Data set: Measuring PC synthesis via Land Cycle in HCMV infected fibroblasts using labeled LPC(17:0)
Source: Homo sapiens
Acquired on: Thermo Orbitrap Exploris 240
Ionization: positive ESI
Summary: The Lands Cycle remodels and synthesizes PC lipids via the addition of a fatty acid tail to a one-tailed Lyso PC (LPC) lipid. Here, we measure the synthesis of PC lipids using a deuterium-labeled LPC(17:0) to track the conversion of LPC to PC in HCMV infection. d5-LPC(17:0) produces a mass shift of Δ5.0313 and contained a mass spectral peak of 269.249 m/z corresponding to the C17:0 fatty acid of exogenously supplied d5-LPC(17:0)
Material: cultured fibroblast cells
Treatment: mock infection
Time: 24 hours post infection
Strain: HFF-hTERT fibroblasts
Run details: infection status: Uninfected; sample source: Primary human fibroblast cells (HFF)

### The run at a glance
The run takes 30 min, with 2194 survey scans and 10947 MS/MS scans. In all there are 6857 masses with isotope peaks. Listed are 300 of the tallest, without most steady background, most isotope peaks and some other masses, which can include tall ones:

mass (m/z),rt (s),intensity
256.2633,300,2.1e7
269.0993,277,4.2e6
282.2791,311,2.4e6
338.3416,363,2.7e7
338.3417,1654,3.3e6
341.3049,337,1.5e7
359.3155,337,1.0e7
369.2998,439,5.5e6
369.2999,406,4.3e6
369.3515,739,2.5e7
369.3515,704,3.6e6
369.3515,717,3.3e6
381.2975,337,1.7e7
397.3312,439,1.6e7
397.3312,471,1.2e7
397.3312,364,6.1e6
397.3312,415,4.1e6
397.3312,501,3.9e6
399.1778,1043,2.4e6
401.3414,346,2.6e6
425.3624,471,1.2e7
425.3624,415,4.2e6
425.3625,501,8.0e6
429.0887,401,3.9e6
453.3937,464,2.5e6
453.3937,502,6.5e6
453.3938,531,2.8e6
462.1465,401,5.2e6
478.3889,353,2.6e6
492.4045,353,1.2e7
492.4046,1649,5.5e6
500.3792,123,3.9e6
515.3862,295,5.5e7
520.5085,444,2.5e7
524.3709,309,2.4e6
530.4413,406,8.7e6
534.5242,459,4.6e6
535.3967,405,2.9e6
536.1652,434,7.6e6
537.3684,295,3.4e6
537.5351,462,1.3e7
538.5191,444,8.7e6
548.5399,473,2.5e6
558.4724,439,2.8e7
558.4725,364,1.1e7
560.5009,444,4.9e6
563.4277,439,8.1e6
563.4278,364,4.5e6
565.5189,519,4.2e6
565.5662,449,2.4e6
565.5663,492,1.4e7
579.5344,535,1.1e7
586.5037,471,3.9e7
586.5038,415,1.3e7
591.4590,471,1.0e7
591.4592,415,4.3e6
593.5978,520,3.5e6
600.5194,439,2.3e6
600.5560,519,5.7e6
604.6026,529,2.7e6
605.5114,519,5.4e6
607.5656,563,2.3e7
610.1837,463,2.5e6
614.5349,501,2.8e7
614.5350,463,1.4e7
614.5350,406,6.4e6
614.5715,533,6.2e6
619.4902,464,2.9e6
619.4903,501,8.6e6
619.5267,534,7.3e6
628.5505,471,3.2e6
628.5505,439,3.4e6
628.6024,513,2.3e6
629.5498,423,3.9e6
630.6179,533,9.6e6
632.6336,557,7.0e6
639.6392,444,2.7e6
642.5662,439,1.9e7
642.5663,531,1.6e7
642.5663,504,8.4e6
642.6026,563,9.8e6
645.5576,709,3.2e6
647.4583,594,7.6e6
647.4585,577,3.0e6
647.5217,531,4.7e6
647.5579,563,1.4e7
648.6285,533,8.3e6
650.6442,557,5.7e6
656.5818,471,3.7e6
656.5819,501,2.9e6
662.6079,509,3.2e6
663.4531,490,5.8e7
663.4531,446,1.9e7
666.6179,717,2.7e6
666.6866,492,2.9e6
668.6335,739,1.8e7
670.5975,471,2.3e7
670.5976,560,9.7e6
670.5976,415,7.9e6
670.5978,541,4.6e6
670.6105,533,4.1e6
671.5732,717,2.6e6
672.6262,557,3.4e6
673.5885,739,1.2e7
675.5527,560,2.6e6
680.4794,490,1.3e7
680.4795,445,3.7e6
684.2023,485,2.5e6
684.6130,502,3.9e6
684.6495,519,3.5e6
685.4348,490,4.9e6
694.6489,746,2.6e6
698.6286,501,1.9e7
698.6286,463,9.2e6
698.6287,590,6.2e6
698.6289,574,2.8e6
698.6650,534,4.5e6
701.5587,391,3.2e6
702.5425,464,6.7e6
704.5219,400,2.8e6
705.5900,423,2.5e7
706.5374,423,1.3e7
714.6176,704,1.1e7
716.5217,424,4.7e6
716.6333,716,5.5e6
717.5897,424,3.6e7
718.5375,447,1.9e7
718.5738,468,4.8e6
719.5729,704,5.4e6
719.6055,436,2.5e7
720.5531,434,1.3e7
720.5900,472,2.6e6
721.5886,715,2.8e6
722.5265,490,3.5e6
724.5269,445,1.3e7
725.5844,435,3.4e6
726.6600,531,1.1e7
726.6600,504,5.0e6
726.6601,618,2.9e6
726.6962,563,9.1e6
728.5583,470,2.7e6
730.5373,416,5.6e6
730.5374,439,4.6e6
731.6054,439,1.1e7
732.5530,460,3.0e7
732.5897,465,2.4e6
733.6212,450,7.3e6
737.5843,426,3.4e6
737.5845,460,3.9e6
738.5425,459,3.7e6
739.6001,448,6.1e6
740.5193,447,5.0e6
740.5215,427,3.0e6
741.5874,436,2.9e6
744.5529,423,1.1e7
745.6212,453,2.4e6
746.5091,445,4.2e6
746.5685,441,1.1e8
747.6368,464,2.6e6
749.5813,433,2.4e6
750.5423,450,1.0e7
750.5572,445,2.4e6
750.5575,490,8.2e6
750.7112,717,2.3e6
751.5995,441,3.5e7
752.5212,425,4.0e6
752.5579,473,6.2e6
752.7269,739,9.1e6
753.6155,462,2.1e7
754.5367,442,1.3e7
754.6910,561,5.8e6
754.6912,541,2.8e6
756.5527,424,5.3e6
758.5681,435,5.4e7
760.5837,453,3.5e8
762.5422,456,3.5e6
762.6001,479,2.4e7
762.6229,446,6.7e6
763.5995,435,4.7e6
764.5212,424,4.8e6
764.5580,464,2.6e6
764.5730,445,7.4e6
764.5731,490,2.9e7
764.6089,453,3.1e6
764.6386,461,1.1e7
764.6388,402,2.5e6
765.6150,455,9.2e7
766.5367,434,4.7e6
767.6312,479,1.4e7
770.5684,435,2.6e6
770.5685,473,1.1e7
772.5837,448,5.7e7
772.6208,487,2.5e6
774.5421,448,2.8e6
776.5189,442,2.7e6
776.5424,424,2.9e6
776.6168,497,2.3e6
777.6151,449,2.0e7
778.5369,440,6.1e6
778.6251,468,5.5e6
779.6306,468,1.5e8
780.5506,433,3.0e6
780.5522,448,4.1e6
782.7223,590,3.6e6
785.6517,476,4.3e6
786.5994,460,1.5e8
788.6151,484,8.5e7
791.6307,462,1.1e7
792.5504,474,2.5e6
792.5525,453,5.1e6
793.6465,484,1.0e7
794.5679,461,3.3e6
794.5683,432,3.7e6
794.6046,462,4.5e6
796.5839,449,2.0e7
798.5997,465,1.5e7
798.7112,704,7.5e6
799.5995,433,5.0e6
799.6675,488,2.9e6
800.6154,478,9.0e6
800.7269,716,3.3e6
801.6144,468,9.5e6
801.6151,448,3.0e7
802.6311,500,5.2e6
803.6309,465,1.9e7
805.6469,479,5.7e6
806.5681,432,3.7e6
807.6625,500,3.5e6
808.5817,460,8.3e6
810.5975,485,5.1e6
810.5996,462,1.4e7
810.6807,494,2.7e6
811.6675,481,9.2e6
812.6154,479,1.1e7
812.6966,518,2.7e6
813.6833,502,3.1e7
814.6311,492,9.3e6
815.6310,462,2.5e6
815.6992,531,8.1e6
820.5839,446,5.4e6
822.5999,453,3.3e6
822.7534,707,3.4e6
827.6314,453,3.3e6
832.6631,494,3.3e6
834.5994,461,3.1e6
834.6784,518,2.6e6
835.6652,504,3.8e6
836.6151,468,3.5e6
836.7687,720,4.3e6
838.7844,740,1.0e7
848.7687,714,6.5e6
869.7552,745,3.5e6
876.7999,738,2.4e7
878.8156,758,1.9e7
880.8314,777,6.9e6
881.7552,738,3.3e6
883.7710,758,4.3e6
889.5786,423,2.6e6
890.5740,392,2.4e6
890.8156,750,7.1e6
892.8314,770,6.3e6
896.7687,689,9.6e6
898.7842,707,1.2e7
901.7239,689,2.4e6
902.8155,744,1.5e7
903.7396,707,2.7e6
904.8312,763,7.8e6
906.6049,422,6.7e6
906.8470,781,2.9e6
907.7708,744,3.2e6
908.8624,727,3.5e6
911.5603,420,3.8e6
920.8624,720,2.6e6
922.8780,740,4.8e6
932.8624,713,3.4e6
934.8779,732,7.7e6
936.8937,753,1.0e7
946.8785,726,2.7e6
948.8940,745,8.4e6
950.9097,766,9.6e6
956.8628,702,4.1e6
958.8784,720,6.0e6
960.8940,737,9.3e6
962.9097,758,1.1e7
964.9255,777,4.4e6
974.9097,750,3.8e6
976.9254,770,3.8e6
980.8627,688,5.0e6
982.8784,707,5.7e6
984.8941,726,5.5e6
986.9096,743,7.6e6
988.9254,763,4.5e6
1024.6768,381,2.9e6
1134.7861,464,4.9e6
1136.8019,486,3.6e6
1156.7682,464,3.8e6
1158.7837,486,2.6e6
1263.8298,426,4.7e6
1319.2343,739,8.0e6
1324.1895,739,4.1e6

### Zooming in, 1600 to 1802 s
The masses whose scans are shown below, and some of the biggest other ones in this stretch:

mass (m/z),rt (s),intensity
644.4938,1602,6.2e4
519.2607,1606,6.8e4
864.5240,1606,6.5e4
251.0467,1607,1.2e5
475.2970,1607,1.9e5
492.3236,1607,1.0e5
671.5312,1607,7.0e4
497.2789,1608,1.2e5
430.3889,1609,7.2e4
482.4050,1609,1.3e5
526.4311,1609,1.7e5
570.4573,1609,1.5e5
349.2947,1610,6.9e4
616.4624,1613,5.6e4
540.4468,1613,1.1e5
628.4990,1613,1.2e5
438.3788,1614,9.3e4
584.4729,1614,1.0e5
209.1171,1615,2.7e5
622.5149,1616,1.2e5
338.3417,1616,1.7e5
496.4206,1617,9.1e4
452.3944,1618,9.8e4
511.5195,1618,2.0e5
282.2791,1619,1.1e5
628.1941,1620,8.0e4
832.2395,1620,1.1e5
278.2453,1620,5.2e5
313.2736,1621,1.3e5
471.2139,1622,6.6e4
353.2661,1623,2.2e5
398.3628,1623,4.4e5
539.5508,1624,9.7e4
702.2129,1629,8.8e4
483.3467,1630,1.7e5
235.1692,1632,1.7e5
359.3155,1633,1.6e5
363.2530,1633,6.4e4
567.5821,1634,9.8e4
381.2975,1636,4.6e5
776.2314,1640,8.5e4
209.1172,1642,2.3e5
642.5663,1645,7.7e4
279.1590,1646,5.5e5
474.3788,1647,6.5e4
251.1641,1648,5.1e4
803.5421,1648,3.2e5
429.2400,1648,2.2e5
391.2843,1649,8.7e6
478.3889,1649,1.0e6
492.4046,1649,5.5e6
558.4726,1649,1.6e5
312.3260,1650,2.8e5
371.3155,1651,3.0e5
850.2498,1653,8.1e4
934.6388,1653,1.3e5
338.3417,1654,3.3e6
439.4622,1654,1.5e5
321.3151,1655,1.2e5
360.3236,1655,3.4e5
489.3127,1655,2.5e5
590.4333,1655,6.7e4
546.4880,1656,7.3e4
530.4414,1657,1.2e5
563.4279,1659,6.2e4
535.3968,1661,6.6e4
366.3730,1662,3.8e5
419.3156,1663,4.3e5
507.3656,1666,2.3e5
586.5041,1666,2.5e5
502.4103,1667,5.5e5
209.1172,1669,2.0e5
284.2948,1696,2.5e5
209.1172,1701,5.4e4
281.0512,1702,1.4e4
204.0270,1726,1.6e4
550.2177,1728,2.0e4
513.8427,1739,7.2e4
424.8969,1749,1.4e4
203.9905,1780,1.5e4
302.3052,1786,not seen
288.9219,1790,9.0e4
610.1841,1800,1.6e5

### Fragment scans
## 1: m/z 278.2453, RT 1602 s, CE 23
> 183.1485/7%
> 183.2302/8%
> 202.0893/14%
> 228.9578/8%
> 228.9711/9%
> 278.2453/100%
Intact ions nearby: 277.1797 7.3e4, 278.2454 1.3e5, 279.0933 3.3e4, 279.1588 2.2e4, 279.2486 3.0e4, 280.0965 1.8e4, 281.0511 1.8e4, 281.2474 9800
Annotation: Best ion formula, uncertain: C16H33NNaO+. Another ion of the same compound would help confirm this.

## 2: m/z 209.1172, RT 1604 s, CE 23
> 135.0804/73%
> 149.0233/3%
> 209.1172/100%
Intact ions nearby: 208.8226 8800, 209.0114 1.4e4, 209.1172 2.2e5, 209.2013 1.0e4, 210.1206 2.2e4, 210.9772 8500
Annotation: C12H17O3+; most likely C12H16O3 as [M+H]+. No structure assigned. (p = 0.84).
Annotated peaks: 135.0804 C9H11O+ loss of C3H6O2; 209.1172 C12H17O3+ (precursor)

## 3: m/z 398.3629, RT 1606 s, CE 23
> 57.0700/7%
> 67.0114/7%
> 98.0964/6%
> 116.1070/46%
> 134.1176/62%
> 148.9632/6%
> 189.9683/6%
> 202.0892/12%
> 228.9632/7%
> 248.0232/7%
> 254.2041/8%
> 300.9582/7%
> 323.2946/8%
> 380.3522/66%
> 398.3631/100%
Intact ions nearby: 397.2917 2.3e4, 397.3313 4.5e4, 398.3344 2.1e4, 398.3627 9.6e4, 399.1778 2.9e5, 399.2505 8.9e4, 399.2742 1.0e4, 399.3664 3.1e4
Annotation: A weak lead: FA 18:1 amide of diisopropanolamine, C24H47NO3, [M+H]+. (p = 0.60).
Annotated peaks: 57.0700 C4H9+; 98.0964 C6H12N+; 116.1070 C6H14NO+; 134.1176 C6H16NO2+; 323.2946 C21H39O2+ loss of C3H9NO; 380.3522 C24H46NO2+ loss of H2O; 398.3631 C24H48NO3+ (precursor)

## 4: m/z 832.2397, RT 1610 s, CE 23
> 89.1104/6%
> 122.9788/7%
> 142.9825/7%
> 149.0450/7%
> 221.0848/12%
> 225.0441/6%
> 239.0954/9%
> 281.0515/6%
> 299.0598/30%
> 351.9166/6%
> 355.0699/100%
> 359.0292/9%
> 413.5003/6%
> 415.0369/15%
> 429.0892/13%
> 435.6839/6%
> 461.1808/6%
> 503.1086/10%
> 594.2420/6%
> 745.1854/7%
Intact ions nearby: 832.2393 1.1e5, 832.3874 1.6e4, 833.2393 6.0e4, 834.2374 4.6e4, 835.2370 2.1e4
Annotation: Reads as siloxane background ion. A better scan would help confirm this. (p = 0.93)

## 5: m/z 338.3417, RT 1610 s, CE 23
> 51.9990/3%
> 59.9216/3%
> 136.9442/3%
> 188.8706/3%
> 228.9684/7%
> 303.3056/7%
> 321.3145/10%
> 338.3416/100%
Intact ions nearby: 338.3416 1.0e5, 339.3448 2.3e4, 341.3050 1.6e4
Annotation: The ion is C22H44NO+.

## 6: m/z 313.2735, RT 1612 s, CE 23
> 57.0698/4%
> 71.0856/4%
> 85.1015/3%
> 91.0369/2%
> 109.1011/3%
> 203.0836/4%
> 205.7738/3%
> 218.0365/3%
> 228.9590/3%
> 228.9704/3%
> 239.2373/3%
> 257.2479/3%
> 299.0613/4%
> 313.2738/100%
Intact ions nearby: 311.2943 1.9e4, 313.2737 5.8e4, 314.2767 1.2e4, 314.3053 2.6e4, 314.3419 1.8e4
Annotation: The ion is C19H37O3+.

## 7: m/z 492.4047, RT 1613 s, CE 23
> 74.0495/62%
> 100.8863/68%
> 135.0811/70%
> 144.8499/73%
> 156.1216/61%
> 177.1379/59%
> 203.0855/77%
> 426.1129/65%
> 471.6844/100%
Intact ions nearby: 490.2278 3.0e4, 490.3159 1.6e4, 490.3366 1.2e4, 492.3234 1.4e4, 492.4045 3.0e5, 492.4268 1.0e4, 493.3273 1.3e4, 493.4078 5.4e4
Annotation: Best ion formula, uncertain: C30H54NO4+. A better scan would help confirm this. Much of the strong signal is not assigned to this ion.

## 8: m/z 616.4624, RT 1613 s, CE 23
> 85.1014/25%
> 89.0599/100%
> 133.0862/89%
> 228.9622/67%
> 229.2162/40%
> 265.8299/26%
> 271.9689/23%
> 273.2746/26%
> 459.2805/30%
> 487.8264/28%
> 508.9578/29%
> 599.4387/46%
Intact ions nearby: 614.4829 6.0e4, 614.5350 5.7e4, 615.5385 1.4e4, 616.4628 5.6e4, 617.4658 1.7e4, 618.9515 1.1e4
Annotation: [M+NH4]+ of C30H62O11; a weak lead is CCCCCCCCCCOCCOCCOCCOCCOCCOCCOCCOCCOCCOCCO or something close to it. (p = 0.51).
Annotated peaks: 85.1014 C6H13+; 89.0599 C4H9O2+; 133.0862 C6H13O3+; 229.2162 C14H29O2+; 459.2805 C20H43O11+
Candidates for C30H62O11 [M+NH4]+, with the chance of each: CCCCCCCCCCOCCOCCOCCOCCOCCOCCOCCOCCOCCOCCO: 34%; none of these: 66%

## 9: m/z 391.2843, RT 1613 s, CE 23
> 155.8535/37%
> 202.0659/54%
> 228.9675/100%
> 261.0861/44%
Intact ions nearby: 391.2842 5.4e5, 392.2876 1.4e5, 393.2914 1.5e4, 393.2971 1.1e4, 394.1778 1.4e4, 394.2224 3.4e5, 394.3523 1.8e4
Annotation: Best ion formula, uncertain: C24H39O4+. A better scan would help confirm this. Much of the strong signal is not assigned to this ion.

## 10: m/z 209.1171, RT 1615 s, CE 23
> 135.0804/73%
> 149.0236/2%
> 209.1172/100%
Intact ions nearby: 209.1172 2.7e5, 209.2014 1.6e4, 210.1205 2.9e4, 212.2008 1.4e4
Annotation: The ion is C12H17O3+. (p = 0.96).
Annotated peaks: 135.0804 C9H11O+ loss of C3H6O2; 209.1172 C12H17O3+ (precursor)

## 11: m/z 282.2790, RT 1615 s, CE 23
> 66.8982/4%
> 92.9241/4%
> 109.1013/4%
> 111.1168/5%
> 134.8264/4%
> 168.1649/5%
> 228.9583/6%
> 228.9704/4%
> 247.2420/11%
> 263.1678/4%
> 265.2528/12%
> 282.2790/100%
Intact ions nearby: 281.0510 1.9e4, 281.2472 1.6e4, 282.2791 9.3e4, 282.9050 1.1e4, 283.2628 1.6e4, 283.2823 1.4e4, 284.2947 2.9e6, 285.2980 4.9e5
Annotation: The ion is C18H36NO+. (p = 0.96).
Annotated peaks: 109.1013 C8H13+; 111.1168 C8H15+; 247.2420 C18H31+ loss of H2O + NH3; 265.2528 C18H33O+ loss of NH3; 282.2790 C18H36NO+ (precursor)

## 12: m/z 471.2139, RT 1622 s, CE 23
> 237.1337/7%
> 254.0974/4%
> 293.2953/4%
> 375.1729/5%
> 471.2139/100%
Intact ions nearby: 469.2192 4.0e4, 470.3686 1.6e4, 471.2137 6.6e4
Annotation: Best ion formula, uncertain: C25H36KO6+. (p = 0.54).
Annotated peaks: 237.1337 C10H21O6+; 375.1729 C23H28KO2+; 471.2139 C25H36KO6+ (precursor)

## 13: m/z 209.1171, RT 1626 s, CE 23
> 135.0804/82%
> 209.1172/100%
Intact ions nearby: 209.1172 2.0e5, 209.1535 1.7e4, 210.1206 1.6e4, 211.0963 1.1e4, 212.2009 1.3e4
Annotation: The ion is C12H17O3+. (p = 0.92).
Annotated peaks: 135.0804 C9H11O+ loss of C3H6O2; 209.1172 C12H17O3+ (precursor)
Candidates for C12H16O3 [M+H]+, with the chance of each: ethyl 2-(4-methoxyphenyl)propanoate, CCOC(=O)C(C)c1ccc(OC)cc1: 14%; none of these: 86%

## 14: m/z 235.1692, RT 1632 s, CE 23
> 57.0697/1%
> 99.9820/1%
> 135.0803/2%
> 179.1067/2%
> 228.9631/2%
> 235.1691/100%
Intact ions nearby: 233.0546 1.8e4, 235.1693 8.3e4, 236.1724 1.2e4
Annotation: The ion is C15H23O2+. (p = 0.99).
Annotated peaks: 57.0697 C4H9+; 135.0803 C9H11O+; 179.1067 C11H15O2+ loss of C4H8; 235.1691 C15H23O2+ (precursor)

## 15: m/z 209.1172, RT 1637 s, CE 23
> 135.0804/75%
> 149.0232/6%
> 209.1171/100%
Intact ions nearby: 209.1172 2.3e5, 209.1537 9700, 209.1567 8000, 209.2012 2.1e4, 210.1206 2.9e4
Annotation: The ion is C12H17O3+. (p = 0.99).
Annotated peaks: 135.0804 C9H11O+ loss of C3H6O2; 209.1171 C12H17O3+ (precursor)

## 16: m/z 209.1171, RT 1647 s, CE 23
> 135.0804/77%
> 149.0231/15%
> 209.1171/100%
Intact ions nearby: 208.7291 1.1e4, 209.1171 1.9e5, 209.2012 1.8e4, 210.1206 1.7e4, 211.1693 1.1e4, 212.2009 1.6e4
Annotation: The ion is C12H17O3+. (p = 0.99).
Annotated peaks: 135.0804 C9H11O+ loss of C3H6O2; 209.1171 C12H17O3+ (precursor)

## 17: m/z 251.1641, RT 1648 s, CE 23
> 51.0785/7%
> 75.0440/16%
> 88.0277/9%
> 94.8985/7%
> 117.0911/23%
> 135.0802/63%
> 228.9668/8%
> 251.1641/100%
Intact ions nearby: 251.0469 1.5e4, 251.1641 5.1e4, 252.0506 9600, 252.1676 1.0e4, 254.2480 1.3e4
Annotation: The ion is C15H23O3+. (p = 1.00).
Annotated peaks: 75.0440 C3H7O2+; 117.0911 C6H13O2+; 135.0802 C9H11O+; 251.1641 C15H23O3+ (precursor)

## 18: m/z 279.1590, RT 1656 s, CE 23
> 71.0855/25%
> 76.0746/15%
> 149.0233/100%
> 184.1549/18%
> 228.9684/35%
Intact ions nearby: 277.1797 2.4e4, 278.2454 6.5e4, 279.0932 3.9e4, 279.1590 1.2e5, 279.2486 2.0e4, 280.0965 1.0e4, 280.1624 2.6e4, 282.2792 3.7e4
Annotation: The ion is C16H23O4+. (p = 0.98). Likely class: Benzene and substituted derivatives.
Annotated peaks: 71.0855 C5H11+; 149.0233 C8H5O3+

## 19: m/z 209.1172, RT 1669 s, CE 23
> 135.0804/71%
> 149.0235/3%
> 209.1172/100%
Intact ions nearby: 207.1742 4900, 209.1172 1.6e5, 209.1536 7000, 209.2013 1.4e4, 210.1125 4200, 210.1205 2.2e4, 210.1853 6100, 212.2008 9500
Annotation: The ion is C12H17O3+. (p = 0.98).
Annotated peaks: 135.0804 C9H11O+ loss of C3H6O2; 209.1172 C12H17O3+ (precursor)

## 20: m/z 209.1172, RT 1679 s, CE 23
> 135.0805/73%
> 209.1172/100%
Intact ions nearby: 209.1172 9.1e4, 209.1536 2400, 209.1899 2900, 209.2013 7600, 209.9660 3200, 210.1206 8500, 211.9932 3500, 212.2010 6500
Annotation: The ion is C12H17O3+. (p = 0.95).
Annotated peaks: 135.0805 C9H11O+ loss of C3H6O2; 209.1172 C12H17O3+ (precursor)

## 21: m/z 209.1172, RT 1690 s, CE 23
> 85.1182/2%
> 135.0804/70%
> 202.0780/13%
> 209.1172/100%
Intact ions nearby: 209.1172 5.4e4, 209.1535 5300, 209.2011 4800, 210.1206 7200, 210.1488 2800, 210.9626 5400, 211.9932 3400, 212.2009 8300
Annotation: The ion is C12H17O3+. (p = 0.97).
Annotated peaks: 135.0804 C9H11O+ loss of C3H6O2; 209.1172 C12H17O3+ (precursor)

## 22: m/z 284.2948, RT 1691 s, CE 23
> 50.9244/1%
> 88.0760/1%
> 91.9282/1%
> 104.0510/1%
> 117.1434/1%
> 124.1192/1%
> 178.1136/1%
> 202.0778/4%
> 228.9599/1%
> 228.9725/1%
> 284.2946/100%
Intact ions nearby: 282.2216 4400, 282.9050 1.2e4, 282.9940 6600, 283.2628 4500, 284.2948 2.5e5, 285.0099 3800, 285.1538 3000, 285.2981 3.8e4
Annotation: Best ion formula, uncertain: C18H38NO+.

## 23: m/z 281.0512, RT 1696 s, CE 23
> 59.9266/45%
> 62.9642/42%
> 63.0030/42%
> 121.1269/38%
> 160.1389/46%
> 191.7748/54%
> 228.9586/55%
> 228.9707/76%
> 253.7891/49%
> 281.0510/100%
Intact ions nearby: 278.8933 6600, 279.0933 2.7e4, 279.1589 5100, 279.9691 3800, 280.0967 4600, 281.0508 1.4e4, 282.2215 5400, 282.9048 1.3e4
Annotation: Reads as inorganic or metal-containing ion. (p = 0.65)

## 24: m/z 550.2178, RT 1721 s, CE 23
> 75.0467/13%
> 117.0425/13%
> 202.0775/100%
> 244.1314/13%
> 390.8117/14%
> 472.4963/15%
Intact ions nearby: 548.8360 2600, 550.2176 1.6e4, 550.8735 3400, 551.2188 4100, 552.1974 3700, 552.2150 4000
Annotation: Formula candidates: C27H37NO9P+ 0.19.

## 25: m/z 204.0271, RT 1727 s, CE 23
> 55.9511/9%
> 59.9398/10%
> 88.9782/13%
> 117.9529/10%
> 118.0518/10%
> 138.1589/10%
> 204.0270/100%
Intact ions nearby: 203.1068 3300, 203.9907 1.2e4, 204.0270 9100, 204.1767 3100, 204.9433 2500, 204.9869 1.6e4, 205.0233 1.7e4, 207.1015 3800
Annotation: Reads as inorganic or metal-containing ion. (p = 0.65) The spectrum may be mixed.

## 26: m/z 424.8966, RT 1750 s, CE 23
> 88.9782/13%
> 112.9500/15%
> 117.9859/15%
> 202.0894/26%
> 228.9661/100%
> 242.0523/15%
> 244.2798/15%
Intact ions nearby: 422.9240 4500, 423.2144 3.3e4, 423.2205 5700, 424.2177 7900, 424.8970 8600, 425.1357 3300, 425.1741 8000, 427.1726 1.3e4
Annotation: Reads as inorganic or metal-containing ion. (p = 0.65) The spectrum may be mixed.

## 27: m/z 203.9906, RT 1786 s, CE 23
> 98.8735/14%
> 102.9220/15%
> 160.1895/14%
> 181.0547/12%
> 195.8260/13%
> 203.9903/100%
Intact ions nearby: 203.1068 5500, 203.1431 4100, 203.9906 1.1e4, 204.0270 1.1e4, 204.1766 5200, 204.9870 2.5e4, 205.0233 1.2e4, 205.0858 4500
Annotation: Reads as inorganic or metal-containing ion. (p = 0.65) The spectrum may be mixed.

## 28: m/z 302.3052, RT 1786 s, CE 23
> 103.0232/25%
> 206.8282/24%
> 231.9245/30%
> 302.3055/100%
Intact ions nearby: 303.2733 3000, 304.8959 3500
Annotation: The ion is C18H40NO2+.

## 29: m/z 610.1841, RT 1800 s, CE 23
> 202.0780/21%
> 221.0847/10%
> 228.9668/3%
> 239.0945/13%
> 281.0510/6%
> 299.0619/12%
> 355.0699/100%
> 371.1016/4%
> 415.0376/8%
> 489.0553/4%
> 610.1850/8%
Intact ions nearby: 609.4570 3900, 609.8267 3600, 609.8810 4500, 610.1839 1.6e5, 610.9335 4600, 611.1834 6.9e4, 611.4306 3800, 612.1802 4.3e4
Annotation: Reads as siloxane background ion. (p = 0.95)

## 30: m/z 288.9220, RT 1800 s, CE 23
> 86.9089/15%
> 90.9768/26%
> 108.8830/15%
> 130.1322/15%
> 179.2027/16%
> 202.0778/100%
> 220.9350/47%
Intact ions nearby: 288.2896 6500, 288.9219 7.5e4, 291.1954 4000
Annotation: Reads as inorganic or metal-containing ion. A better scan would help confirm this. (p = 0.78)

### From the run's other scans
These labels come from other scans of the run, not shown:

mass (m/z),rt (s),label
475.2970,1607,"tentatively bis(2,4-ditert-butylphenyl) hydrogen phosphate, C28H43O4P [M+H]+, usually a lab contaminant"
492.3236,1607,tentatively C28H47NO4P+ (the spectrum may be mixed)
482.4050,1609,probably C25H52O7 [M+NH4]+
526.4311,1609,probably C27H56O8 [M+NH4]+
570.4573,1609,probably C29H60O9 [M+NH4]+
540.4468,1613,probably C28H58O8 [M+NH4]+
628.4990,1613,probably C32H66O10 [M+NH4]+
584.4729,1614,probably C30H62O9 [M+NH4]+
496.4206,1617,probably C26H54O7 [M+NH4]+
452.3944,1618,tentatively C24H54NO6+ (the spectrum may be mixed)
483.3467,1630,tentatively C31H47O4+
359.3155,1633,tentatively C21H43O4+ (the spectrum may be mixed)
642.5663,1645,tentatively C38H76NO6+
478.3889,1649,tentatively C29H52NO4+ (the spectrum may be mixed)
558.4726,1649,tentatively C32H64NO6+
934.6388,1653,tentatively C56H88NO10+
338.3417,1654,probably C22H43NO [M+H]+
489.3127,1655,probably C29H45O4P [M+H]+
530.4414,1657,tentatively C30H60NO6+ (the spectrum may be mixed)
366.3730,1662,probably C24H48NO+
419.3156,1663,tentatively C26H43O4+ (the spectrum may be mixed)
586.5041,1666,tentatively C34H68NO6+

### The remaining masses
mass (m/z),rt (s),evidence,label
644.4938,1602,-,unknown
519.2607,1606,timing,"probably [M+2Na-H]+ of the molecule that gives 475.2970 (C28H43O4P), usually a lab contaminant"
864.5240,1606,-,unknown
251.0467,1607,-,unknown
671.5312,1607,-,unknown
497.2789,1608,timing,"probably [M+Na]+ of the molecule that gives 475.2970 (C28H43O4P), usually a lab contaminant"
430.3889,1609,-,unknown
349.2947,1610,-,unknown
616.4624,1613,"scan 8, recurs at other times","tentatively CCCCCCCCCCOCCOCCOCCOCCOCCOCCOCCOCCOCCOCCO or an isomer, C30H62O11 [M+NH4]+, usually a lab contaminant (perhaps background, or a peak's tail)"
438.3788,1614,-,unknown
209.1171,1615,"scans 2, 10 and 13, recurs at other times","probably C12H16O3 [M+H]+ (perhaps background, or a peak's tail)"
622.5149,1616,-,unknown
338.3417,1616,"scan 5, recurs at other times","probably C22H44NO+ (perhaps background, or a peak's tail)"
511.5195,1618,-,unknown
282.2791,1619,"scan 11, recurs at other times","C18H36NO+ (perhaps background, or a peak's tail)"
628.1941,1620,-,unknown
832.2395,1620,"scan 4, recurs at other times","probably a siloxane background ion (perhaps background, or a peak's tail)"
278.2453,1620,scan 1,tentatively C16H33NNaO+
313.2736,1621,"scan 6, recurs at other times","probably C19H37O3+ (perhaps background, or a peak's tail)"
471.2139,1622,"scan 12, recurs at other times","tentatively C25H36KO6+ (perhaps background, or a peak's tail)"
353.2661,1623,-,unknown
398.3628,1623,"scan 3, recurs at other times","tentatively FA 18:1 amide of diisopropanolamine, C24H47NO3 [M+H]+, usually a lab contaminant (perhaps background, or a peak's tail)"
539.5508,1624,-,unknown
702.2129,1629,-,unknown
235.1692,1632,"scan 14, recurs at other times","C15H23O2+ (perhaps background, or a peak's tail)"
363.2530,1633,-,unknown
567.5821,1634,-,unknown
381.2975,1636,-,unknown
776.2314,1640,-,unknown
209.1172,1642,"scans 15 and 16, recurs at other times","C12H17O3+ (perhaps background, or a peak's tail)"
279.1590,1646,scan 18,C16H23O4+
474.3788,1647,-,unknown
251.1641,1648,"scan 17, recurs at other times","C15H23O3+ (perhaps background, or a peak's tail)"
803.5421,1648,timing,probably [2M+Na]+ of the molecule that gives 391.2843 (tentatively C24H38O4)
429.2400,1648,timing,probably [M+K]+ of the molecule that gives 391.2843 (tentatively C24H38O4)
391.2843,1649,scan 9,"tentatively C24H39O4+ (the spectrum may be mixed), which with 429.2400 and 803.5421 fits [M+H]+ of C24H38O4"
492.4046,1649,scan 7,tentatively C30H54NO4+ (the spectrum may be mixed)
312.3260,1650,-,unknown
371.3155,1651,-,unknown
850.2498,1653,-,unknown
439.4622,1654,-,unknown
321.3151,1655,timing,probably [M+H-NH3]+ of the molecule that gives 338.3417 (C22H43NO)
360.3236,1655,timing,probably [M+Na]+ of the molecule that gives 338.3417 (C22H43NO)
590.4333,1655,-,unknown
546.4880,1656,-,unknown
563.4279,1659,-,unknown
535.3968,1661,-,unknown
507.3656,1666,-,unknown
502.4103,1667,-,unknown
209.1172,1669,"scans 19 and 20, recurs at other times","C12H17O3+ (perhaps background, or a peak's tail)"
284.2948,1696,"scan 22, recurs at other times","tentatively C18H38NO+ (perhaps background, or a peak's tail)"
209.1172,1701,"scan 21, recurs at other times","C12H17O3+ (perhaps background, or a peak's tail)"
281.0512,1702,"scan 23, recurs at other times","probably an inorganic or metal-containing ion (perhaps background, or a peak's tail)"
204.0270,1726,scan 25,probably an inorganic or metal-containing ion
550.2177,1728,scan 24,unknown
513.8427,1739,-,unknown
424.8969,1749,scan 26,probably an inorganic or metal-containing ion
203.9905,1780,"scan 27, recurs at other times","probably an inorganic or metal-containing ion (perhaps background, or a peak's tail)"
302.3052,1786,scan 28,"probably C18H40NO2+ (not in the survey scan, so doubtful)"
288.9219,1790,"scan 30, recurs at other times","probably an inorganic or metal-containing ion (perhaps background, or a peak's tail)"
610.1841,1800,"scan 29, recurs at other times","probably a siloxane background ion (perhaps background, or a peak's tail)"

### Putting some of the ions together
- At 1607 s, 3 masses probably come from one molecule, tentatively bis(2,4-ditert-butylphenyl) hydrogen phosphate (C28H43O4P), usually a lab contaminant: 475.2970 [M+H]+, 497.2789 [M+Na]+ and 519.2607 [M+2Na-H]+.
- At 1649 s, 3 masses probably come from one molecule, C24H38O4: 391.2843 [M+H]+, 429.2400 [M+K]+ and 803.5421 [2M+Na]+.
- At 1654 s, 3 masses probably come from one molecule, C22H43NO: 338.3417 [M+H]+, 360.3236 [M+Na]+ and 321.3151 [M+H-NH3]+.